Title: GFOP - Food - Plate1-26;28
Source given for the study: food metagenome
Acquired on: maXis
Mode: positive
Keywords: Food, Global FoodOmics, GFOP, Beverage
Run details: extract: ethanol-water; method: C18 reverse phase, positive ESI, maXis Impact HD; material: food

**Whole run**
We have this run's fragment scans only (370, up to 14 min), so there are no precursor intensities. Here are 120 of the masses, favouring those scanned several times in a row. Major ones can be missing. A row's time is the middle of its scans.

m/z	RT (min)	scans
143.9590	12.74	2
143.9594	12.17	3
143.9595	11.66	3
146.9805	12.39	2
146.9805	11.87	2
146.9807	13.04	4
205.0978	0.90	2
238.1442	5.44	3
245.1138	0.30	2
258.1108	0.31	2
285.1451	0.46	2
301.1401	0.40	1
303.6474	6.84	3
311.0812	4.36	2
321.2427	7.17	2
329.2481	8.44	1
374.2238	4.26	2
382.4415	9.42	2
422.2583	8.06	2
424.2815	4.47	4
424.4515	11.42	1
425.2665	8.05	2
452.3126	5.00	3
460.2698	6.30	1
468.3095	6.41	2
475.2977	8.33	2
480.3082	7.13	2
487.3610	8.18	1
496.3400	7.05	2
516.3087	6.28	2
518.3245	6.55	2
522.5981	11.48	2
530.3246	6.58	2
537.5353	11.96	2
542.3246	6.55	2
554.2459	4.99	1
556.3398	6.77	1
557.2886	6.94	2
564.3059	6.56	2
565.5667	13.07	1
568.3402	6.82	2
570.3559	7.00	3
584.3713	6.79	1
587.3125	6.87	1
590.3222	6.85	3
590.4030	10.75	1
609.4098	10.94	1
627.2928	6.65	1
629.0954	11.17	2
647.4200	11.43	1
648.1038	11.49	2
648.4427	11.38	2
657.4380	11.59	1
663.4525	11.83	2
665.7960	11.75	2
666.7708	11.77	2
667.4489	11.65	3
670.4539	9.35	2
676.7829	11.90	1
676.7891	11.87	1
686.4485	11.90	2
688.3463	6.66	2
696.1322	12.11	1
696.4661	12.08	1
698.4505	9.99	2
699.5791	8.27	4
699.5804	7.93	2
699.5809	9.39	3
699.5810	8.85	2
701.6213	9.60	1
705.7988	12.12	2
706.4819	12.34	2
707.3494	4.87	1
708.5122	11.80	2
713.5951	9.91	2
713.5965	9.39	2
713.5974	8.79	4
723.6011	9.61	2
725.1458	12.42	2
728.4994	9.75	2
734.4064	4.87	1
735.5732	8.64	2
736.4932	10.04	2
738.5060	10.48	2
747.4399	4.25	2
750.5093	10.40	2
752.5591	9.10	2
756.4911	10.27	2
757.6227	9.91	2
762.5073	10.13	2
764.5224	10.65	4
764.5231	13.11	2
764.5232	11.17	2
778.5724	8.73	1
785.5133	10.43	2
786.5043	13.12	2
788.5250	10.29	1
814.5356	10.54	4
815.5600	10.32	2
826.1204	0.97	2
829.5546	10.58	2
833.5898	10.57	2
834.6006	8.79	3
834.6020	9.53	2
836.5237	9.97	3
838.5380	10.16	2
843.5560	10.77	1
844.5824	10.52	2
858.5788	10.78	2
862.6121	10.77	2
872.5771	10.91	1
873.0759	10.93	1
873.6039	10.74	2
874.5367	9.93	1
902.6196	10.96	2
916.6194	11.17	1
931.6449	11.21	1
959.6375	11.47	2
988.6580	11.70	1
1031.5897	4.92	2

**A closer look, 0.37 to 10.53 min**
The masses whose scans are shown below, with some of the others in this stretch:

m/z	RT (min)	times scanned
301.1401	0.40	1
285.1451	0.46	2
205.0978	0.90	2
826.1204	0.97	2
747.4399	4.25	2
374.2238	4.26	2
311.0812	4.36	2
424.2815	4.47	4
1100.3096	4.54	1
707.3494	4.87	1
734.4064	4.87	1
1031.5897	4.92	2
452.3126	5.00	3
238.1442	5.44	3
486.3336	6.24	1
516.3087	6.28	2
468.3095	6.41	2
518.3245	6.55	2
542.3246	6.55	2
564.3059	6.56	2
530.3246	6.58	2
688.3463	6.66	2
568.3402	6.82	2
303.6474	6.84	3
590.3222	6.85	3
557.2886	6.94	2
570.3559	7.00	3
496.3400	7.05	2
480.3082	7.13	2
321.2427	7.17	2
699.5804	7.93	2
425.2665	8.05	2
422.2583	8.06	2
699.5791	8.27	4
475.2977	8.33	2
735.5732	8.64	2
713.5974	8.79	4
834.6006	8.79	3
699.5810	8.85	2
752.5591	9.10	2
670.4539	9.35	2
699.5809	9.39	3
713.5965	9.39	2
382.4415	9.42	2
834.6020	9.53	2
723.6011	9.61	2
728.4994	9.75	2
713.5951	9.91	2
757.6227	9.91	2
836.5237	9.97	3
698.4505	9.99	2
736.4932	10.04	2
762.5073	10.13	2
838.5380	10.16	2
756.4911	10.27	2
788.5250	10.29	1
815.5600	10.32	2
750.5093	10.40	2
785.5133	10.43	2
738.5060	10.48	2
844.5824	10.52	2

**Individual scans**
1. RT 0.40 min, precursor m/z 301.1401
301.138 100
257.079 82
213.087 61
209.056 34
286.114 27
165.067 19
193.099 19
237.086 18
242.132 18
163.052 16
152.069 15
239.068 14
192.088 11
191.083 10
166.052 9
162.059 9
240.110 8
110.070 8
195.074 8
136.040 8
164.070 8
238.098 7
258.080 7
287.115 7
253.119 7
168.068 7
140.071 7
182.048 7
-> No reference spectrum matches. Formula candidates: C13H21N2O6+, score 0.20. Low-mass fragments fit 140.071 C7H10NO2+.

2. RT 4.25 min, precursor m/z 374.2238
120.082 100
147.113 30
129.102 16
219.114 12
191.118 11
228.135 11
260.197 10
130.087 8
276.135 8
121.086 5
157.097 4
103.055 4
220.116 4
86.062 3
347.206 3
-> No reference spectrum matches. No formula scored well. Low-mass fragments fit 147.113 C6H15N2O2+, 120.082 C8H10N+. Often a marker: 120.082 (phenylalanine immonium); isomers are possible.

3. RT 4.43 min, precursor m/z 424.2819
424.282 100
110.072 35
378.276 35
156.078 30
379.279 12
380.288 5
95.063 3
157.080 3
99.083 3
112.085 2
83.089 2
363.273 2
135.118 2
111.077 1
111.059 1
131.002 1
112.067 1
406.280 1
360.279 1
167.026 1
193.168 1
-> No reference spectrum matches. Formula candidates: C22H38N3O5+, score 0.51. Top candidate: [M+H]+ of C22H37N3O5. Precursor loses CH2O2 to 378.276.

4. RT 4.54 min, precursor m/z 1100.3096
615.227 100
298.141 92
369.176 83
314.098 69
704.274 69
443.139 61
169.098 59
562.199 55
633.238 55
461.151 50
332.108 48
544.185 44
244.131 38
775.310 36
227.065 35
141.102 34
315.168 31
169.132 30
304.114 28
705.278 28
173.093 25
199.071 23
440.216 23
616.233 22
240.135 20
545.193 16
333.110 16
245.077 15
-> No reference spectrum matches. No formula scored well. Low-mass fragments fit 173.093 C7H13N2O3+.

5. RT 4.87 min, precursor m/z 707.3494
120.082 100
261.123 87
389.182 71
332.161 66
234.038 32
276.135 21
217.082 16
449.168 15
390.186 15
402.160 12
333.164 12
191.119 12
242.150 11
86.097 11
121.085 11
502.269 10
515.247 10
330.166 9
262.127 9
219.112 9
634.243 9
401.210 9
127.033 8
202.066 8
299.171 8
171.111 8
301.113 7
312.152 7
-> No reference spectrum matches. No formula scored well. Low-mass fragments fit 120.082 C8H10N+, 86.097 C5H12N+. Often a marker: 120.082 (phenylalanine immonium); isomers are possible.

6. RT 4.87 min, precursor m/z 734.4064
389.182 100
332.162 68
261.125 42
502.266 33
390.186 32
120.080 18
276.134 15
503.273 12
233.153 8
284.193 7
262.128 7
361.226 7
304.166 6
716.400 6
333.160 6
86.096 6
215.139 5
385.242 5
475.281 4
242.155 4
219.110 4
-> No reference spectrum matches. No formula scored well. Low-mass fragments fit 120.080 C8H10N+, 86.096 C5H12N+. Often a marker: 120.080 (phenylalanine immonium); isomers are possible.

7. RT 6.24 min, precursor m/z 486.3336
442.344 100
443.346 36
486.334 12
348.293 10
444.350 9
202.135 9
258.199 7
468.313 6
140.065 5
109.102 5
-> Tentative composition C28H44N3O4+. (p = 0.61)

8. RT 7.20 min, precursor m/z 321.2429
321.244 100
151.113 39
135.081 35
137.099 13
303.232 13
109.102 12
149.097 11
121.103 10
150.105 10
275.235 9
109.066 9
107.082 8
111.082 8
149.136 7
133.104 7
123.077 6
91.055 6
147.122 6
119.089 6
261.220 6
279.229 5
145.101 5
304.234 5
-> Likely formula C20H32O3 ([M+H]+, ion C20H33O3+). This scan alone may not settle the call. (p = 0.79)

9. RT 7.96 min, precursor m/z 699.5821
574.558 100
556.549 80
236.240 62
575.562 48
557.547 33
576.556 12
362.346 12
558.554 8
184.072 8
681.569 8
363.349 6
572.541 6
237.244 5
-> Tentatively the lipid PE-Cer 38:1;O2 (C40H81N2O6P, [M+H-H2O]+). (p = 0.51)

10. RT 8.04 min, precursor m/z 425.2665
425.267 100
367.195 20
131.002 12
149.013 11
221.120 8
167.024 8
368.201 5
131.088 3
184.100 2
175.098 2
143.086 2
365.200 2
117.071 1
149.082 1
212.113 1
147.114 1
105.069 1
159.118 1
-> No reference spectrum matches. No formula scored well. Low-mass fragments fit 159.118 C12H15+, 143.086 C11H11+, 117.071 C9H9+.

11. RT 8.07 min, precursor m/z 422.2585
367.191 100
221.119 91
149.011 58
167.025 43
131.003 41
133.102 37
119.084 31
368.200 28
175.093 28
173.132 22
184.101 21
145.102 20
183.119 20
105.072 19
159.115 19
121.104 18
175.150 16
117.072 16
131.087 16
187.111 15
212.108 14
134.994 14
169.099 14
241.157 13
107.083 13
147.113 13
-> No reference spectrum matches. No formula scored well. Low-mass fragments fit 173.132 C13H17+, 147.113 C6H15N2O2+, 145.102 C11H13+, 133.102 C10H13+.

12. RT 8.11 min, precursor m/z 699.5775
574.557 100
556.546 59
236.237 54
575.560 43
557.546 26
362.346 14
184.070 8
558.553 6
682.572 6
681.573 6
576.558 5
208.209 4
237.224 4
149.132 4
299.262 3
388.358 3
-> Tentative composition C40H80N2O5P+. (p = 0.51)

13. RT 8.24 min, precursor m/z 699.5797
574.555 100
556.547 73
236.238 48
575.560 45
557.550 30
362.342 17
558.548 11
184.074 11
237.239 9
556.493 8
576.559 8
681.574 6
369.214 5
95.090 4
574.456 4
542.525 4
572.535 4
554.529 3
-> Tentative composition C40H80N2O5P+. (p = 0.51)

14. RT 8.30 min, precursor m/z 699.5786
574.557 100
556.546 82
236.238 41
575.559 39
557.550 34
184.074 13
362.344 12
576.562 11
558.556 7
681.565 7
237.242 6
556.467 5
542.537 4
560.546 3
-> Tentative composition C40H80N2O5P+. (p = 0.51)

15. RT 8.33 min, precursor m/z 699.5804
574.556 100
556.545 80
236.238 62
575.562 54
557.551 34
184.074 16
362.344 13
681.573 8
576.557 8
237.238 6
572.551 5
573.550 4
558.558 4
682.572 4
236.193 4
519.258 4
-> Tentatively the lipid PE-Cer 38:1;O2 (C40H81N2O6P, [M+H-H2O]+). (p = 0.51)

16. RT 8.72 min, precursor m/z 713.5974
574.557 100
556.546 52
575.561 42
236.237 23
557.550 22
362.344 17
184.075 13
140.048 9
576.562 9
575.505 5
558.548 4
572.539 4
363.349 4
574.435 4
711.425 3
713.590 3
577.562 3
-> Tentative composition C42H81O8+. Another ion of the same compound would help confirm this.

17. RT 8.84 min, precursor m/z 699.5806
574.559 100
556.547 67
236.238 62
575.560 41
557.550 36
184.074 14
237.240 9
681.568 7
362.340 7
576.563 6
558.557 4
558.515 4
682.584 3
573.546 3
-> Tentatively the lipid PE-Cer 38:1;O2 (C40H81N2O6P, [M+H-H2O]+). (p = 0.51)

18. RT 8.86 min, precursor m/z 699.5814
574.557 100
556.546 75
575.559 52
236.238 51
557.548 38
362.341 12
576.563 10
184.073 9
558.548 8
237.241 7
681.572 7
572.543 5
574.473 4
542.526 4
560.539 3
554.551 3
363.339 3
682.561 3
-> Tentatively the lipid PE-Cer 38:1;O2 (C40H81N2O6P, [M+H-H2O]+). (p = 0.51)

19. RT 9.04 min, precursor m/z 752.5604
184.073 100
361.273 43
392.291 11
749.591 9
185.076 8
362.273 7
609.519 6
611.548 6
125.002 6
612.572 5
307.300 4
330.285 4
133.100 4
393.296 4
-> Composition C43H79NO7P+; not identified further. This scan alone may not settle the call. (p = 0.98)

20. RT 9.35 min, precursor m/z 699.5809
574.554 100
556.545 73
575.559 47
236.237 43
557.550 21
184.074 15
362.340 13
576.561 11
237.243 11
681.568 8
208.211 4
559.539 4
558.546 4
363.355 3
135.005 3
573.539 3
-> Tentative composition C40H80N2O5P+.

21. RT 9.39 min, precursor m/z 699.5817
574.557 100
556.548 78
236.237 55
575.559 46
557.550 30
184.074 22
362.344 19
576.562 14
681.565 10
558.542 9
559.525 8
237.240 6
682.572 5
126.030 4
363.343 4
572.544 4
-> Tentatively the lipid PE-Cer 38:1;O2 (C40H81N2O6P, [M+H-H2O]+). (p = 0.51)

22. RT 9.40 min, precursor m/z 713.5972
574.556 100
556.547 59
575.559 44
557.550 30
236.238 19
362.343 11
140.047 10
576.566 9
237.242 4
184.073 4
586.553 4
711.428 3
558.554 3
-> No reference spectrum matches. Formula candidates: C41H82N2O5P+, score 0.18.

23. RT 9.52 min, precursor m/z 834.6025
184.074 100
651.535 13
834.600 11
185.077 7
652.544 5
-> Fragments are those of a phosphatidylcholine. Mass fits PC 40:6, C48H84NO8P, as [M+H]+.

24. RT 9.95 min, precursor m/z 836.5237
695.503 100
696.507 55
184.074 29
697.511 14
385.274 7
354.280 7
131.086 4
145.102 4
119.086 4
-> Composition C49H75NO8P+; not identified further.

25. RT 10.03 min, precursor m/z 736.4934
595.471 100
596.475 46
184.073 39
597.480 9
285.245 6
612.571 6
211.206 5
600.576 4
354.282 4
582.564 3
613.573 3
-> Composition C41H71NO8P+; not identified further.

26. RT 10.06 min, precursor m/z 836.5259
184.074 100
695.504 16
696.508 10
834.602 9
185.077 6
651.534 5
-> Tentative composition C49H75NO8P+. (p = 0.59) Likely class: Glycerophospholipids.

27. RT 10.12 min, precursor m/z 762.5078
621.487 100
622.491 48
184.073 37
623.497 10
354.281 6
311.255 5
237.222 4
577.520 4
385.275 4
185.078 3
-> Composition C43H73NO8P+; not identified further.

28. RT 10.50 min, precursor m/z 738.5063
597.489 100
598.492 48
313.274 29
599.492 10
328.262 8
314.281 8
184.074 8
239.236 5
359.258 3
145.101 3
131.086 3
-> Composition C41H73NO8P+; not identified further.

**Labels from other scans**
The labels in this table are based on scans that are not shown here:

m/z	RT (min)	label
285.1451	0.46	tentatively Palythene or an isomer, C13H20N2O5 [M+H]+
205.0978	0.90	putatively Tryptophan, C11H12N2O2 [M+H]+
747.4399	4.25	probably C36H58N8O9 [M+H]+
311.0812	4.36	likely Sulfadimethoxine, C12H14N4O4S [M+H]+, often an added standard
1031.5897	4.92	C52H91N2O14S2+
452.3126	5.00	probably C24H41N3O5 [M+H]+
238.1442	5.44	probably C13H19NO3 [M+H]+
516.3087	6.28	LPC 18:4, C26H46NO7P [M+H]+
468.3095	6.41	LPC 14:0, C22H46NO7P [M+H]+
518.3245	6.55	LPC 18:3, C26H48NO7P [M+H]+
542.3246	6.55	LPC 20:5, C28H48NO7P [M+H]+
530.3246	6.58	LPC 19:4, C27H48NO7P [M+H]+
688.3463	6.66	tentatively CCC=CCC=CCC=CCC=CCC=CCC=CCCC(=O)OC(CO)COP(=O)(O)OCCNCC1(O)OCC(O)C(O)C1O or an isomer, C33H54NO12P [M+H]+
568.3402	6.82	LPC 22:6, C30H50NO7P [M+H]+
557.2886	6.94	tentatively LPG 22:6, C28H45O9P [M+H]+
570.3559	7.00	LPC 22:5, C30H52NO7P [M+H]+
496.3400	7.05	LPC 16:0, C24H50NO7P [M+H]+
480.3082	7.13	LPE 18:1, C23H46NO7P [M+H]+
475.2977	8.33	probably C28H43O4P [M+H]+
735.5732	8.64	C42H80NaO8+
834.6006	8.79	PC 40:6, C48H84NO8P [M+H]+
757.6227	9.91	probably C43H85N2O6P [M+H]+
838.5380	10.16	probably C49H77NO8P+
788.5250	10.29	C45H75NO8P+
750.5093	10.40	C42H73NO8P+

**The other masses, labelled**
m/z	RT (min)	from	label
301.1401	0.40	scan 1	unassigned
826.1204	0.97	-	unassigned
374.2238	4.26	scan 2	unassigned
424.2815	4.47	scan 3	unassigned
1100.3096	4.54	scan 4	unassigned
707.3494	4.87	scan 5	unassigned
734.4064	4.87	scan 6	unassigned
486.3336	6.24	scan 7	tentatively C28H44N3O4+
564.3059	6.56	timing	probably [M+Na]+ of the molecule that gives 542.3246 (LPC 20:5)
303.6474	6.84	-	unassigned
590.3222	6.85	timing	probably [M+Na]+ of the molecule that gives 568.3402 (LPC 22:6)
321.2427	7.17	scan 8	probably C20H32O3 [M+H]+
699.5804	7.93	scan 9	tentatively PE-Cer 38:1;O2, C40H81N2O6P [M+H-H2O]+
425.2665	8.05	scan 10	unassigned
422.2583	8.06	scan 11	unassigned
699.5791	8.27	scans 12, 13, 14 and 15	tentatively PE-Cer 38:1;O2, C40H81N2O6P [M+H-H2O]+
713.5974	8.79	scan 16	tentatively C42H81O8+
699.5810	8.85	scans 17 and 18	tentatively PE-Cer 38:1;O2, C40H81N2O6P [M+H-H2O]+
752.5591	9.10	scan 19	probably C43H79NO7P+
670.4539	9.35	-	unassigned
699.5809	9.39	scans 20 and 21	tentatively PE-Cer 38:1;O2, C40H81N2O6P [M+H-H2O]+
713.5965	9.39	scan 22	unassigned
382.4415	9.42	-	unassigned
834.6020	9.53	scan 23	PC 40:6, C48H84NO8P [M+H]+
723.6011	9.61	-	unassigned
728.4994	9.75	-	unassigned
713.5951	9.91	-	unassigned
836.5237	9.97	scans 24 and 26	probably C49H75NO8P+
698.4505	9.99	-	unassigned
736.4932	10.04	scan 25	probably C41H71NO8P+
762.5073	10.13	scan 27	probably C43H73NO8P+
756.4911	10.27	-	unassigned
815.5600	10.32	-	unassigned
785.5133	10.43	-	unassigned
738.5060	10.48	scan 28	probably C41H73NO8P+
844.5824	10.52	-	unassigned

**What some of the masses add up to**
- At 6.55 min, 2 masses probably come from one molecule, LPC 20:5 (C28H48NO7P): 542.3246 [M+H]+ and 564.3059 [M+Na]+.
- At 6.82 min, 2 masses probably come from one molecule, LPC 22:6 (C30H50NO7P): 568.3402 [M+H]+ and 590.3222 [M+Na]+.